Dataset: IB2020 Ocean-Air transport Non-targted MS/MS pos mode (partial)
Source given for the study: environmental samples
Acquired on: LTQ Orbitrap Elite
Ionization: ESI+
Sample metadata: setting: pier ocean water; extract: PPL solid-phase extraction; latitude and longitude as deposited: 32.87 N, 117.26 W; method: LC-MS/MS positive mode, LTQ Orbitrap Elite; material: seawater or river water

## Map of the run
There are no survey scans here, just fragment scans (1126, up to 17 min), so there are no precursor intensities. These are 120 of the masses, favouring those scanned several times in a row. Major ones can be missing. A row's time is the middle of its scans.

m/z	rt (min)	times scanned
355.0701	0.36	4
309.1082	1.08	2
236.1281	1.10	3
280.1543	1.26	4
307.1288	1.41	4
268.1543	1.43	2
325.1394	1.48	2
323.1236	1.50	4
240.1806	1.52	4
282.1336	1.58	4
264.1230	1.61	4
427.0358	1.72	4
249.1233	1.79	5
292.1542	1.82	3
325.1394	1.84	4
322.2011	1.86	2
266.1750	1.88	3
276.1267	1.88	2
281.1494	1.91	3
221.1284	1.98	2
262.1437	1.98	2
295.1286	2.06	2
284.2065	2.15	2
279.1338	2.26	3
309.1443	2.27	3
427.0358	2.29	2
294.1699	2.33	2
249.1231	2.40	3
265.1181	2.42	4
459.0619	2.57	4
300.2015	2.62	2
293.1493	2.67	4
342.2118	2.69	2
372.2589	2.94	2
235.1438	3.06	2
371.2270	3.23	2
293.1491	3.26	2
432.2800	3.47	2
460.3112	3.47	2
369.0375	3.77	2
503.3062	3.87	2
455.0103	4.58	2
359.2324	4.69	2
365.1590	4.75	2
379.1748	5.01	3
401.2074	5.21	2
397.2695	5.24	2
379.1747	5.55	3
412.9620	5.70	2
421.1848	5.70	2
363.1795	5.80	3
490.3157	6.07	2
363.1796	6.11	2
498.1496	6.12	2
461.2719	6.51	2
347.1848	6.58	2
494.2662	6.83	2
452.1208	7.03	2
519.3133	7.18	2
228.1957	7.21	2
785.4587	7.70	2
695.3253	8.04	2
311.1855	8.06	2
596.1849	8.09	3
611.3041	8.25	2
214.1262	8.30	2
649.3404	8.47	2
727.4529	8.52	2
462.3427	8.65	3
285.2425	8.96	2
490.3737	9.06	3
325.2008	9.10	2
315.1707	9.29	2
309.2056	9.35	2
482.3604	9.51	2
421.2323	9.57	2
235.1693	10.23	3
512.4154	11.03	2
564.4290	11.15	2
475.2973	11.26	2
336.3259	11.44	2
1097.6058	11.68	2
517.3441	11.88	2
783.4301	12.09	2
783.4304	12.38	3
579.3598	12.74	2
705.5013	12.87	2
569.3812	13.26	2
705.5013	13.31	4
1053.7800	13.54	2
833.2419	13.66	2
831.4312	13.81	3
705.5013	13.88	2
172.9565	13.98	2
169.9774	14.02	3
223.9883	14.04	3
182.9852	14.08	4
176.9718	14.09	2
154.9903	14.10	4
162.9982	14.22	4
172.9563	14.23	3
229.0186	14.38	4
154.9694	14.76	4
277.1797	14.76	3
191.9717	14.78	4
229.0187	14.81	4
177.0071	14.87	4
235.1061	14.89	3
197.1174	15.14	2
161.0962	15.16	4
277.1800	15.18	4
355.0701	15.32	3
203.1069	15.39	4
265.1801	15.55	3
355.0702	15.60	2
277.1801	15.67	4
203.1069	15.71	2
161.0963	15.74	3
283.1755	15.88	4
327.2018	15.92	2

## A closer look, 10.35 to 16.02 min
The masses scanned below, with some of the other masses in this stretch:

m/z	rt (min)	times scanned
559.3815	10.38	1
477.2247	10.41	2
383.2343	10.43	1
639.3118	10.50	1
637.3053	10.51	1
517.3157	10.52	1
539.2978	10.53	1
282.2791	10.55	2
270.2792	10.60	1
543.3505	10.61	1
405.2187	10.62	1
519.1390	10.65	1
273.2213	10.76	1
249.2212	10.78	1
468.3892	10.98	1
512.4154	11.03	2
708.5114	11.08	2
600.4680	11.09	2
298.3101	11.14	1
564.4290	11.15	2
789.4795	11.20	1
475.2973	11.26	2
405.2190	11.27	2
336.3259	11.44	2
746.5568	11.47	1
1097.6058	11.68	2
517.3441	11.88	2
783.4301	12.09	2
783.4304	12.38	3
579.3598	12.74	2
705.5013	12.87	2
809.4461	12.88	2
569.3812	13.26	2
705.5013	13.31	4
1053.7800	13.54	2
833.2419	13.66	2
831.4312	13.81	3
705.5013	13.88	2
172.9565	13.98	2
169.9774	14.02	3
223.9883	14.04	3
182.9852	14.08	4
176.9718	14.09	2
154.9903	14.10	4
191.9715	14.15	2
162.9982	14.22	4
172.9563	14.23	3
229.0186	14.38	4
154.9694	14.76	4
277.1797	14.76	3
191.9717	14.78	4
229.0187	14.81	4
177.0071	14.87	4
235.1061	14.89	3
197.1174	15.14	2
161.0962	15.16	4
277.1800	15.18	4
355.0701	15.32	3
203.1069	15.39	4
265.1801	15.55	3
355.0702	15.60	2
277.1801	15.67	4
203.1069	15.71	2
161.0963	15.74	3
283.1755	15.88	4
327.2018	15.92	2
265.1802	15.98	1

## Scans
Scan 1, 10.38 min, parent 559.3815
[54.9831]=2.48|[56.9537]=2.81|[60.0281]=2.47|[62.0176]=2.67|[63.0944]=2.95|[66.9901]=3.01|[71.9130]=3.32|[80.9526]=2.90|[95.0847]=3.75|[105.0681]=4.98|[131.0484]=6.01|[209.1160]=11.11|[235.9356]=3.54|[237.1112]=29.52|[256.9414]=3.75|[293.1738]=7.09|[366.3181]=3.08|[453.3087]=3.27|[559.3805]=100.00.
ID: Likely formula C28H56O9 ([M+Na]+, ion C28H56NaO9+). A better scan would help confirm this.
Peak assignments: m/z 559.3805 C28H56NaO9+ precursor | m/z 293.1738 C17H25O4+ | m/z 237.1112 C13H17O4+ | m/z 209.1160 C12H17O3+ | m/z 131.0484 C9H7O+ | m/z 95.0847 C7H11+
Chance of each structure for C28H56O9 [M+Na]+: 0.33 CCCCCCCCCCCCCCOCCOCCOCCOCCOCCOCCOCC(=O)O | 0.04 CCCCCCCCCCCCC(C)OCCOCCOCCOCCOCCOCCOCC(=O)O | 0.63 something else

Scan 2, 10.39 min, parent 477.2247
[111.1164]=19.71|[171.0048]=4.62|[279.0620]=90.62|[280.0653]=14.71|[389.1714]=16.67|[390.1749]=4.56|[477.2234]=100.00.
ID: [M+Na]+ of C27H34O6; a weak lead is CC(C)C(=O)OCC(C)(C)C(OC(=O)c1ccccc1C(=O)OCc1ccccc1)C(C)C or something close to it. Class: Benzene and substituted derivatives.
Peak assignments: m/z 477.2234 C27H34NaO6+ precursor | m/z 389.1714 C23H26NaO4+ (C4H8O2 lost) | m/z 279.0620 C15H12NaO4+ | m/z 111.1164 C8H15+

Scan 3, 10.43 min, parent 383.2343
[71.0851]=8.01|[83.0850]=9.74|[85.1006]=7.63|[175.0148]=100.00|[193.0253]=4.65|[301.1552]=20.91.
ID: Fragments with one fitting formula: 85.1006 C6H13+, 83.0850 C6H11+, 71.0851 C5H11+. Tentative formulas, best first: C21H36O4P+ 0.30.

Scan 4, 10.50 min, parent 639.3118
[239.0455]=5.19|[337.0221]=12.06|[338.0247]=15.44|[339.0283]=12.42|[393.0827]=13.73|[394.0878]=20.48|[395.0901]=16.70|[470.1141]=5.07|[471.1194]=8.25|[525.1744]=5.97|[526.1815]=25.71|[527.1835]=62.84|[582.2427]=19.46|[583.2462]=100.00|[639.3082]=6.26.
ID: Ion formula probably C33H51O8P2+. What was isolated is the M+2 isotope of that ion.

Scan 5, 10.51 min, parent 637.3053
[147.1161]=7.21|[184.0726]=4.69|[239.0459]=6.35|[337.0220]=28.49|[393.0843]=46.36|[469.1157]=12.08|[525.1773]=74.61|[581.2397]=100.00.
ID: [M+H]+ of C33H50O8P2; best candidate, uncertain: CC(C)(C)c1ccc(OP2(=O)OCC3(CO2)COP(=O)(Oc2ccc(C(C)(C)C)cc2C(C)(C)C)OC3)c(C(C)(C)C)c1. Class: Organic phosphoric acids and derivatives.
Peak assignments: m/z 581.2397 C29H43O8P2+ (C4H8 lost) | m/z 525.1773 C25H35O8P2+ | m/z 469.1157 C21H27O8P2+ | m/z 393.0843 C15H23O8P2+ | m/z 337.0220 C11H15O8P2+ | m/z 239.0459 C11H12O4P+ | m/z 147.1161 C11H15+
Chance of each structure for C33H50O8P2 [M+H]+: 0.65 CC(C)(C)c1ccc(OP2(=O)OCC3(CO2)COP(=O)(Oc2ccc(C(C)(C)C)cc2C(C)(C)C)OC3)c(C(C)(C)C)c1 | 0.35 something else

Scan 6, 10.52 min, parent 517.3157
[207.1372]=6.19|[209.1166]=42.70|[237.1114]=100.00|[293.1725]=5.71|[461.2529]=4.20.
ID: Likely formula C30H44O7 ([M+H]+, ion C30H45O7+).
Peak assignments: m/z 461.2529 C26H37O7+ (C4H8 lost) | m/z 237.1114 C13H17O4+ | m/z 209.1166 C12H17O3+ | m/z 207.1372 C13H19O2+

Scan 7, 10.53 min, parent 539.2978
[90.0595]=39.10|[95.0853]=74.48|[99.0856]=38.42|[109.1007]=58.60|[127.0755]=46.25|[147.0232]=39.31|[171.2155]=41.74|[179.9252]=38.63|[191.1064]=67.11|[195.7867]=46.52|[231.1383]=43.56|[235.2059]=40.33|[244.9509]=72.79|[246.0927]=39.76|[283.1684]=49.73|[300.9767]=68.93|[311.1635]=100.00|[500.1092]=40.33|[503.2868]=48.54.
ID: Comes out with scan 6, and together they fit one molecule, C30H44O7, as [M+H]+ there and [M+Na]+ here. So this ion is probably C30H44NaO7+.

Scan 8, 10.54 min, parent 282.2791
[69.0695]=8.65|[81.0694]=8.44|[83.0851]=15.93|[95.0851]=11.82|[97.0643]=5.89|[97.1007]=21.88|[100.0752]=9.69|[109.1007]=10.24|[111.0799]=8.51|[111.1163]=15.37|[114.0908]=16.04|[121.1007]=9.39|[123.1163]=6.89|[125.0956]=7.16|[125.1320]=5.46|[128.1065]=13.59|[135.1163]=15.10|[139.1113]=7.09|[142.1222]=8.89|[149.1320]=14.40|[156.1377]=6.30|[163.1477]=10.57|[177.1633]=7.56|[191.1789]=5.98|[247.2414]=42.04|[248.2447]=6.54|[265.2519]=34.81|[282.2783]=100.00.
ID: A weak lead: FA 18:1 amide, C18H35NO, [M+H]+.
Peak assignments: m/z 282.2783 C18H36NO+ precursor | m/z 265.2519 C18H33O+ (NH3 lost) | m/z 247.2414 C18H31+ (H2O + NH3 lost) | m/z 156.1377 C9H18NO+ | m/z 149.1320 C11H17+ | m/z 142.1222 C8H16NO+ | m/z 139.1113 C9H15O+ | m/z 135.1163 C10H15+ | m/z 128.1065 C7H14NO+ | m/z 125.1320 C9H17+ | m/z 125.0956 C8H13O+ | m/z 123.1163 C9H15+ | m/z 121.1007 C9H13+ | m/z 114.0908 C6H12NO+ | m/z 111.1163 C8H15+ | m/z 111.0799 C7H11O+ | m/z 109.1007 C8H13+ | m/z 100.0752 C5H10NO+ | m/z 97.1007 C7H13+ | m/z 97.0643 C6H9O+ | m/z 95.0851 C7H11+ | m/z 83.0851 C6H11+ | m/z 81.0694 C6H9+ | m/z 69.0695 C5H9+

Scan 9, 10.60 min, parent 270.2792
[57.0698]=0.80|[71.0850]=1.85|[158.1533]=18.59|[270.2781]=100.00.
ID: Likely formula C17H35NO ([M+H]+, ion C17H36NO+).
Peak assignments: m/z 270.2781 C17H36NO+ precursor | m/z 158.1533 C9H20NO+ | m/z 71.0850 C5H11+ | m/z 57.0698 C4H9+
Chance of each structure for C17H35NO [M+H]+: 0.15 N-octylnonanamide, CCCCCCCCNC(=O)CCCCCCCC | 0.05 N,N-dioctylformamide, CCCCCCCCN(C=O)CCCCCCCC | 0.03 N-(2-ethylhexyl)nonanamide, CCCCCCCCC(=O)NCC(CC)CCCC | 0.77 something else

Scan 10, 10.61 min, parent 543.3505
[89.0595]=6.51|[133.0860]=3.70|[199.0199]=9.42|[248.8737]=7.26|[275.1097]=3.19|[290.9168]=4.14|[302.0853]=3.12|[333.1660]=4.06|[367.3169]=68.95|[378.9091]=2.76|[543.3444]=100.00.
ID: Mass differences fit C6H8O6 to 367.3169. Fragments with one fitting formula: 89.0595 C4H9O2+.

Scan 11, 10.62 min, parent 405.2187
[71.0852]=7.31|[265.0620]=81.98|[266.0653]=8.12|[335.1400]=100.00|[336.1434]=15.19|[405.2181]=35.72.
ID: Likely formula C23H33O4P ([M+H]+, ion C23H34O4P+). Class: Organic phosphoric acids and derivatives.
Peak assignments: m/z 405.2181 C23H34O4P+ precursor | m/z 335.1400 C18H24O4P+ (C5H10 lost) | m/z 265.0620 C13H14O4P+ | m/z 71.0852 C5H11+
Chance of each structure for C23H33O4P [M+H]+: 0.17 CCC(C)(C)c1ccc(OP(=O)(OC)Oc2ccc(C(C)(C)CC)cc2)cc1 (in silico) | 0.83 something else

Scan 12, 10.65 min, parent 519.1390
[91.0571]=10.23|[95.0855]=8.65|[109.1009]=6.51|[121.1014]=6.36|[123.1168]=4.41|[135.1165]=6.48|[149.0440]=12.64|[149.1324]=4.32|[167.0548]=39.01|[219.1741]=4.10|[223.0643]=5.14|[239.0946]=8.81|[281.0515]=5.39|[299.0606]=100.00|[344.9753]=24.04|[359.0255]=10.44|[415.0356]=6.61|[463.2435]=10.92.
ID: Reads as siloxane background ion.

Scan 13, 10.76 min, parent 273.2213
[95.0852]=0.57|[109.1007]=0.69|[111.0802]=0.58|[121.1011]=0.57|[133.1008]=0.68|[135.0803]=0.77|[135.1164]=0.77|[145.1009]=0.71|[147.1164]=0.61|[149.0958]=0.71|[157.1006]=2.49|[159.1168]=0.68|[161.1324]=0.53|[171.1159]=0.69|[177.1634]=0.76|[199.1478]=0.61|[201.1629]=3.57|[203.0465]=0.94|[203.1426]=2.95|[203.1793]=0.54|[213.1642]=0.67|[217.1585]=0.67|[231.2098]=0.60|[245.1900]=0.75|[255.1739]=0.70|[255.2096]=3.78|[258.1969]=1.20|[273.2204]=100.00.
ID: The ion is C19H29O+.
Peak assignments: m/z 273.2204 C19H29O+ precursor | m/z 258.1969 C18H26O+• | m/z 255.2096 C19H27+ (H2O lost) | m/z 231.2098 C17H27+ (C2H2O lost) | m/z 217.1585 C15H21O+ (C4H8 lost) | m/z 203.1793 C15H23+ (C4H6O lost) | m/z 203.1426 C14H19O+ (C5H10 lost) | m/z 201.1629 C15H21+ (C4H8O lost) | m/z 199.1478 C15H19+ (C4H10O lost) | m/z 177.1634 C13H21+ (C6H8O lost) | m/z 171.1159 C13H15+ | m/z 161.1324 C12H17+ | m/z 159.1168 C12H15+ | m/z 157.1006 C12H13+ | m/z 149.0958 C10H13O+ | m/z 147.1164 C11H15+ | m/z 145.1009 C11H13+ | m/z 135.1164 C10H15+ | m/z 135.0803 C9H11O+ | m/z 133.1008 C10H13+ | m/z 121.1011 C9H13+ | m/z 111.0802 C7H11O+ | m/z 109.1007 C8H13+ | m/z 95.0852 C7H11+

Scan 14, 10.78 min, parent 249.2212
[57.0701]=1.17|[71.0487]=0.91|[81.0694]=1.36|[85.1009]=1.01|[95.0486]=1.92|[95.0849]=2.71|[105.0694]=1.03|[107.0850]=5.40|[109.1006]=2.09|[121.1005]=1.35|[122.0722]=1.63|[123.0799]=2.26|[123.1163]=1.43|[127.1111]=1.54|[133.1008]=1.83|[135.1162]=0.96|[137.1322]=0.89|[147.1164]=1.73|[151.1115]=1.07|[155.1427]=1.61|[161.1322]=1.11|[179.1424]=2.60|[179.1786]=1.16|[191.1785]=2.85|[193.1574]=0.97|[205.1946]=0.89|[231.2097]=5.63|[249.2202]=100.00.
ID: The ion is C17H29O+.
Peak assignments: m/z 249.2202 C17H29O+ precursor | m/z 231.2097 C17H27+ (H2O lost) | m/z 205.1946 C15H25+ (C2H4O lost) | m/z 193.1574 C13H21O+ (C4H8 lost) | m/z 191.1785 C14H23+ (C3H6O lost) | m/z 179.1786 C13H23+ (C4H6O lost) | m/z 179.1424 C12H19O+ (C5H10 lost) | m/z 161.1322 C12H17+ (C5H12O lost) | m/z 155.1427 C10H19O+ (C7H10 lost) | m/z 151.1115 C10H15O+ (C7H14 lost) | m/z 147.1164 C11H15+ | m/z 137.1322 C10H17+ | m/z 135.1162 C10H15+ | m/z 133.1008 C10H13+ | m/z 127.1111 C8H15O+ | m/z 123.1163 C9H15+ | m/z 123.0799 C8H11O+ | m/z 122.0722 C8H10O+• | m/z 121.1005 C9H13+ | m/z 109.1006 C8H13+ | m/z 107.0850 C8H11+ | m/z 105.0694 C8H9+ | m/z 95.0849 C7H11+ | m/z 95.0486 C6H7O+ | m/z 85.1009 C6H13+ | m/z 81.0694 C6H9+ | m/z 71.0487 C4H7O+ | m/z 57.0701 C4H9+

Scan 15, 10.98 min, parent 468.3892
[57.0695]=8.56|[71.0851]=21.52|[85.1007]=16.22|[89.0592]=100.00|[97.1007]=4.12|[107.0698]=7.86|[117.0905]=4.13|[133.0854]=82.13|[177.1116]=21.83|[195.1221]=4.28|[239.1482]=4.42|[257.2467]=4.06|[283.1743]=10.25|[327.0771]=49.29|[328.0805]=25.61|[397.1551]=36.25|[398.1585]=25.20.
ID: Likely formula C24H50O7 ([M+NH4]+, ion C24H54NO7+). Class: Organooxygen compounds.
Peak assignments: m/z 283.1743 C12H27O7+ | m/z 257.2467 C16H33O2+ | m/z 239.1482 C10H23O6+ | m/z 195.1221 C8H19O5+ | m/z 117.0905 C6H13O2+ | m/z 107.0698 C4H11O3+ | m/z 97.1007 C7H13+ | m/z 85.1007 C6H13+ | m/z 71.0851 C5H11+ | m/z 57.0695 C4H9+
Chance of each structure for C24H50O7 [M+NH4]+: 0.48 Hexaethylene glycol monododecyl ether, CCCCCCCCCCCCOCCOCCOCCOCCOCCOCCO | 0.52 something else

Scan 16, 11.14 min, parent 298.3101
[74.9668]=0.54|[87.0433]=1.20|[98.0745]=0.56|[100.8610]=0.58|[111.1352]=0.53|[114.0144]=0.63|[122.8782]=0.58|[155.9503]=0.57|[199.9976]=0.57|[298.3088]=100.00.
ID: Ion formula probably C19H40NO+.

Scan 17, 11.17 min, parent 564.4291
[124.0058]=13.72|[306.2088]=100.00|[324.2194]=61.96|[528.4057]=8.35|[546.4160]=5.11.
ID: Likely formula C30H61NO6S ([M+H]+, ion C30H62NO6S+). Class: Fatty Acyls.
Peak assignments: m/z 546.4160 C30H60NO5S+ (H2O lost) | m/z 528.4057 C30H58NO4S+ (2 H2O lost) | m/z 324.2194 C15H34NO4S+ | m/z 306.2088 C15H32NO3S+ | m/z 124.0058 C2H6NO3S+
Chance of each structure for C30H61NO6S [M+H]+: 0.13 CCCCCCCCCCCCCC(O)C(=O)NC(CS(=O)(=O)O)C(O)CCCCCCCCCCCC | 0.87 something else

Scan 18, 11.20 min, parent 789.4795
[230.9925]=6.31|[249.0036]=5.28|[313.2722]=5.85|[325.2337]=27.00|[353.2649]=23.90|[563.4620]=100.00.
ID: A weak lead: SQDG 30:0, C39H74O12S, [M+Na]+.
Peak assignments: m/z 563.4620 C33H64NaO5+ | m/z 353.2649 C19H38NaO4+ | m/z 325.2337 C17H34NaO4+ | m/z 313.2722 C19H37O3+ | m/z 249.0036 C6H10NaO7S+ | m/z 230.9925 C6H8NaO6S+

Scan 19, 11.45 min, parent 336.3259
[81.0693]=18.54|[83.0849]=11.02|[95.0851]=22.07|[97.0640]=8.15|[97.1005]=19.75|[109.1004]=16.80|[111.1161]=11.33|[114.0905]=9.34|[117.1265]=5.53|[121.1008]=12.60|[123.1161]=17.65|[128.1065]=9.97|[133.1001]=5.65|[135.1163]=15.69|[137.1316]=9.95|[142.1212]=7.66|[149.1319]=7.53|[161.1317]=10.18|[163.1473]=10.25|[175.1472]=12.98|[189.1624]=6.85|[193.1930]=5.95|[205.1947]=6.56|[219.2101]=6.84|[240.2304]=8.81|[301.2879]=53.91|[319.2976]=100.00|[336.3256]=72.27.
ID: The ion is C22H42NO+.
Peak assignments: m/z 336.3256 C22H42NO+ precursor | m/z 319.2976 C22H39O+ (NH3 lost) | m/z 301.2879 C22H37+ (H2O + NH3 lost) | m/z 240.2304 C15H30NO+ (C7H12 lost) | m/z 219.2101 C16H27+ | m/z 205.1947 C15H25+ | m/z 175.1472 C13H19+ | m/z 163.1473 C12H19+ | m/z 161.1317 C12H17+ | m/z 149.1319 C11H17+ | m/z 142.1212 C8H16NO+ | m/z 137.1316 C10H17+ | m/z 135.1163 C10H15+ | m/z 133.1001 C10H13+ | m/z 128.1065 C7H14NO+ | m/z 123.1161 C9H15+ | m/z 121.1008 C9H13+ | m/z 117.1265 C7H17O+ | m/z 114.0905 C6H12NO+ | m/z 111.1161 C8H15+ | m/z 109.1004 C8H13+ | m/z 97.1005 C7H13+ | m/z 97.0640 C6H9O+ | m/z 95.0851 C7H11+ | m/z 83.0849 C6H11+ | m/z 81.0693 C6H9+

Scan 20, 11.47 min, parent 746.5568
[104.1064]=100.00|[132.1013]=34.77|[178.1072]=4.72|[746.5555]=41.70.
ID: Likely formula C44H75NO8 ([M+H]+, ion C44H76NO8+). Class: Glycerolipids.
Peak assignments: m/z 746.5555 C44H76NO8+ precursor | m/z 178.1072 C7H16NO4+ | m/z 132.1013 C6H14NO2+ | m/z 104.1064 C5H14NO+

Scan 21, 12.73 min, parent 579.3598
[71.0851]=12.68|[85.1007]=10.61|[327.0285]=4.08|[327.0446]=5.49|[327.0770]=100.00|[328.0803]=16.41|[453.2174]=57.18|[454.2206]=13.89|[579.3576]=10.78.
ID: Likely formula C36H51O4P ([M+H]+, ion C36H52O4P+). Class: Organic phosphoric acids and derivatives.
Peak assignments: m/z 579.3576 C36H52O4P+ precursor | m/z 453.2174 C27H34O4P+ | m/z 327.0770 C18H16O4P+ | m/z 85.1007 C6H13+ | m/z 71.0851 C5H11+
Chance of each structure for C36H51O4P [M+H]+: 0.05 bis(4-nonylphenyl) phenyl phosphate, CCCCCCCCCc1ccc(OP(=O)(Oc2ccccc2)Oc2ccc(CCCCCCCCC)cc2)cc1 | 0.05 bis(2-nonylphenyl) phenyl phosphate, CCCCCCCCCc1ccccc1OP(=O)(Oc1ccccc1)Oc1ccccc1CCCCCCCCC | 0.90 something else

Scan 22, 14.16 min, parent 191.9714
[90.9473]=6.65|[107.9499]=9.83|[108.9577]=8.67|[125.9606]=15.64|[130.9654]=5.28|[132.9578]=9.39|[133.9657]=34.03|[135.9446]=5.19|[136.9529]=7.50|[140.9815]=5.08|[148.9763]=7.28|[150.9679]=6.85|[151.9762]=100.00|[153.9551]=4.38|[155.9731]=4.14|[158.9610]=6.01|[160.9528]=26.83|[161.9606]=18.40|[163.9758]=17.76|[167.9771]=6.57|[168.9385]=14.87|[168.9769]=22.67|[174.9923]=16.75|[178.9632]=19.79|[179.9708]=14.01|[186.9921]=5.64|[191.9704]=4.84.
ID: Reads as inorganic or metal-containing ion.

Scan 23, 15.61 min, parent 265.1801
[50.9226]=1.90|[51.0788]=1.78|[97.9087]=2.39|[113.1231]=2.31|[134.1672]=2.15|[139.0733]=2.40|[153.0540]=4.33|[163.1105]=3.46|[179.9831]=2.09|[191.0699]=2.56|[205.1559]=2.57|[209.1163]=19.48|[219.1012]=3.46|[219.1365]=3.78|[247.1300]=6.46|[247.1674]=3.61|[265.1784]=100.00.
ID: The ion is C16H25O3+.
Peak assignments: m/z 265.1784 C16H25O3+ precursor | m/z 247.1674 C16H23O2+ (H2O lost) | m/z 219.1365 C14H19O2+ (C2H6O lost) | m/z 209.1163 C12H17O3+ (C4H8 lost) | m/z 163.1105 C11H15O+ | m/z 153.0540 C8H9O3+

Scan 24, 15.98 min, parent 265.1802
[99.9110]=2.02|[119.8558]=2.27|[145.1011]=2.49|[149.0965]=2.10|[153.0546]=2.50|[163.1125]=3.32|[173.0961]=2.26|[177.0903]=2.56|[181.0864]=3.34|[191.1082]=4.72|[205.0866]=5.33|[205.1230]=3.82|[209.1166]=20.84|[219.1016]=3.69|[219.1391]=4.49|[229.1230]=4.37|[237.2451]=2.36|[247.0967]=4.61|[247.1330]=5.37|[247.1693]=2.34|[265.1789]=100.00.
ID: Ion formula probably C16H25O3+. A better scan would help confirm this.

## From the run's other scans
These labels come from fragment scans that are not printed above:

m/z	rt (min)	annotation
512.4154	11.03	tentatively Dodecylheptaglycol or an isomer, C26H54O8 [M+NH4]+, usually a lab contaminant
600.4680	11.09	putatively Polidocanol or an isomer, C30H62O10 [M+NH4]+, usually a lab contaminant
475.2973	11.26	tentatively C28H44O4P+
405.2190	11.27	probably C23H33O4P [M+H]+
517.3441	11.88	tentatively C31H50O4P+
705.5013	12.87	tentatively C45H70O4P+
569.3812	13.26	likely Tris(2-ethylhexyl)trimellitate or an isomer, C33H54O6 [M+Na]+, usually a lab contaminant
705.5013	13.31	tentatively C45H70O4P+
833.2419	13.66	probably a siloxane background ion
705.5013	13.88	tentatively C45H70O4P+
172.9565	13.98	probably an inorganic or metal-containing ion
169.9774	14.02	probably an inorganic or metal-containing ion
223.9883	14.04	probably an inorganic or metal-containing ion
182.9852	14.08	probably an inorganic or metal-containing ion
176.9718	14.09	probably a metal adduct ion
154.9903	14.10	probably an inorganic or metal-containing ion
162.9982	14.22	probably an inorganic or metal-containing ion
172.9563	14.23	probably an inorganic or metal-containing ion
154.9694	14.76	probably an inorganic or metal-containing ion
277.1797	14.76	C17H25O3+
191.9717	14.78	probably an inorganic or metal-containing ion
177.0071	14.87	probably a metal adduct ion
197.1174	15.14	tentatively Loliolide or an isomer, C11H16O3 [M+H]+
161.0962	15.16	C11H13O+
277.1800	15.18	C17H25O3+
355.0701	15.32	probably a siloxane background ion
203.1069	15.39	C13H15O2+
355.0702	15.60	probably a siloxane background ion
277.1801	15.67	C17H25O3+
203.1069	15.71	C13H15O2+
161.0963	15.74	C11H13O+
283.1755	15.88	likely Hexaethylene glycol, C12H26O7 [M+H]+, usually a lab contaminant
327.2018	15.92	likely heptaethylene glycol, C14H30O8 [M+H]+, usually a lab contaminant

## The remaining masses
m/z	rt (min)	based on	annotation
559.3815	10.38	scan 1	probably C28H56O9 [M+Na]+
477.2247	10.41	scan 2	tentatively CC(C)C(=O)OCC(C)(C)C(OC(=O)c1ccccc1C(=O)OCc1ccccc1)C(C)C or an isomer, C27H34O6 [M+Na]+, usually a lab contaminant
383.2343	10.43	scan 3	no label
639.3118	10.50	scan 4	perhaps an isotope peak of C33H51O8P2+
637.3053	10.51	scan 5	tentatively CC(C)(C)c1ccc(OP2(=O)OCC3(CO2)COP(=O)(Oc2ccc(C(C)(C)C)cc2C(C)(C)C)OC3)c(C(C)(C)C)c1, C33H50O8P2 [M+H]+, usually a lab contaminant
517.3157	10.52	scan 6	probably C30H44O7 [M+H]+
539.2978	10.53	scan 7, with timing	probably [M+Na]+ of the molecule that gives 517.3157 (C30H44O7)
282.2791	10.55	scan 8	tentatively FA 18:1 amide, C18H35NO [M+H]+, usually a lab contaminant
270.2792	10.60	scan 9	probably C17H35NO [M+H]+
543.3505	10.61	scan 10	no label
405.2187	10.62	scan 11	probably C23H33O4P [M+H]+
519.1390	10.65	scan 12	probably a siloxane background ion
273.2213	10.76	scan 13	C19H29O+
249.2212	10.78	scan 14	C17H29O+
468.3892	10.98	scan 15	probably C24H50O7 [M+NH4]+, in a PEG-type series, so probably a contaminant
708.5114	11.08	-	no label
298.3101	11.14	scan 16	tentatively C19H40NO+
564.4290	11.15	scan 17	probably C30H61NO6S [M+H]+
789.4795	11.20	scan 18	tentatively SQDG 30:0, C39H74O12S [M+Na]+
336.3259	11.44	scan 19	C22H42NO+
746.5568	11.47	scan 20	probably C44H75NO8 [M+H]+
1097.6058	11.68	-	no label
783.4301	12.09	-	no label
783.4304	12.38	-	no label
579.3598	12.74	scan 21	probably C36H51O4P [M+H]+
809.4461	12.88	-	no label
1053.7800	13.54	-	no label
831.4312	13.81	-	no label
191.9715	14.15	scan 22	probably an inorganic or metal-containing ion
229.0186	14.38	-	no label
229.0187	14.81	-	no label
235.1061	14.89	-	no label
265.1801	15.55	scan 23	C16H25O3+
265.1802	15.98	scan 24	tentatively C16H25O3+

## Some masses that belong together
- At 10.52 min, 2 masses probably come from one molecule, C30H44O7: 517.3157 [M+H]+ and 539.2978 [M+Na]+.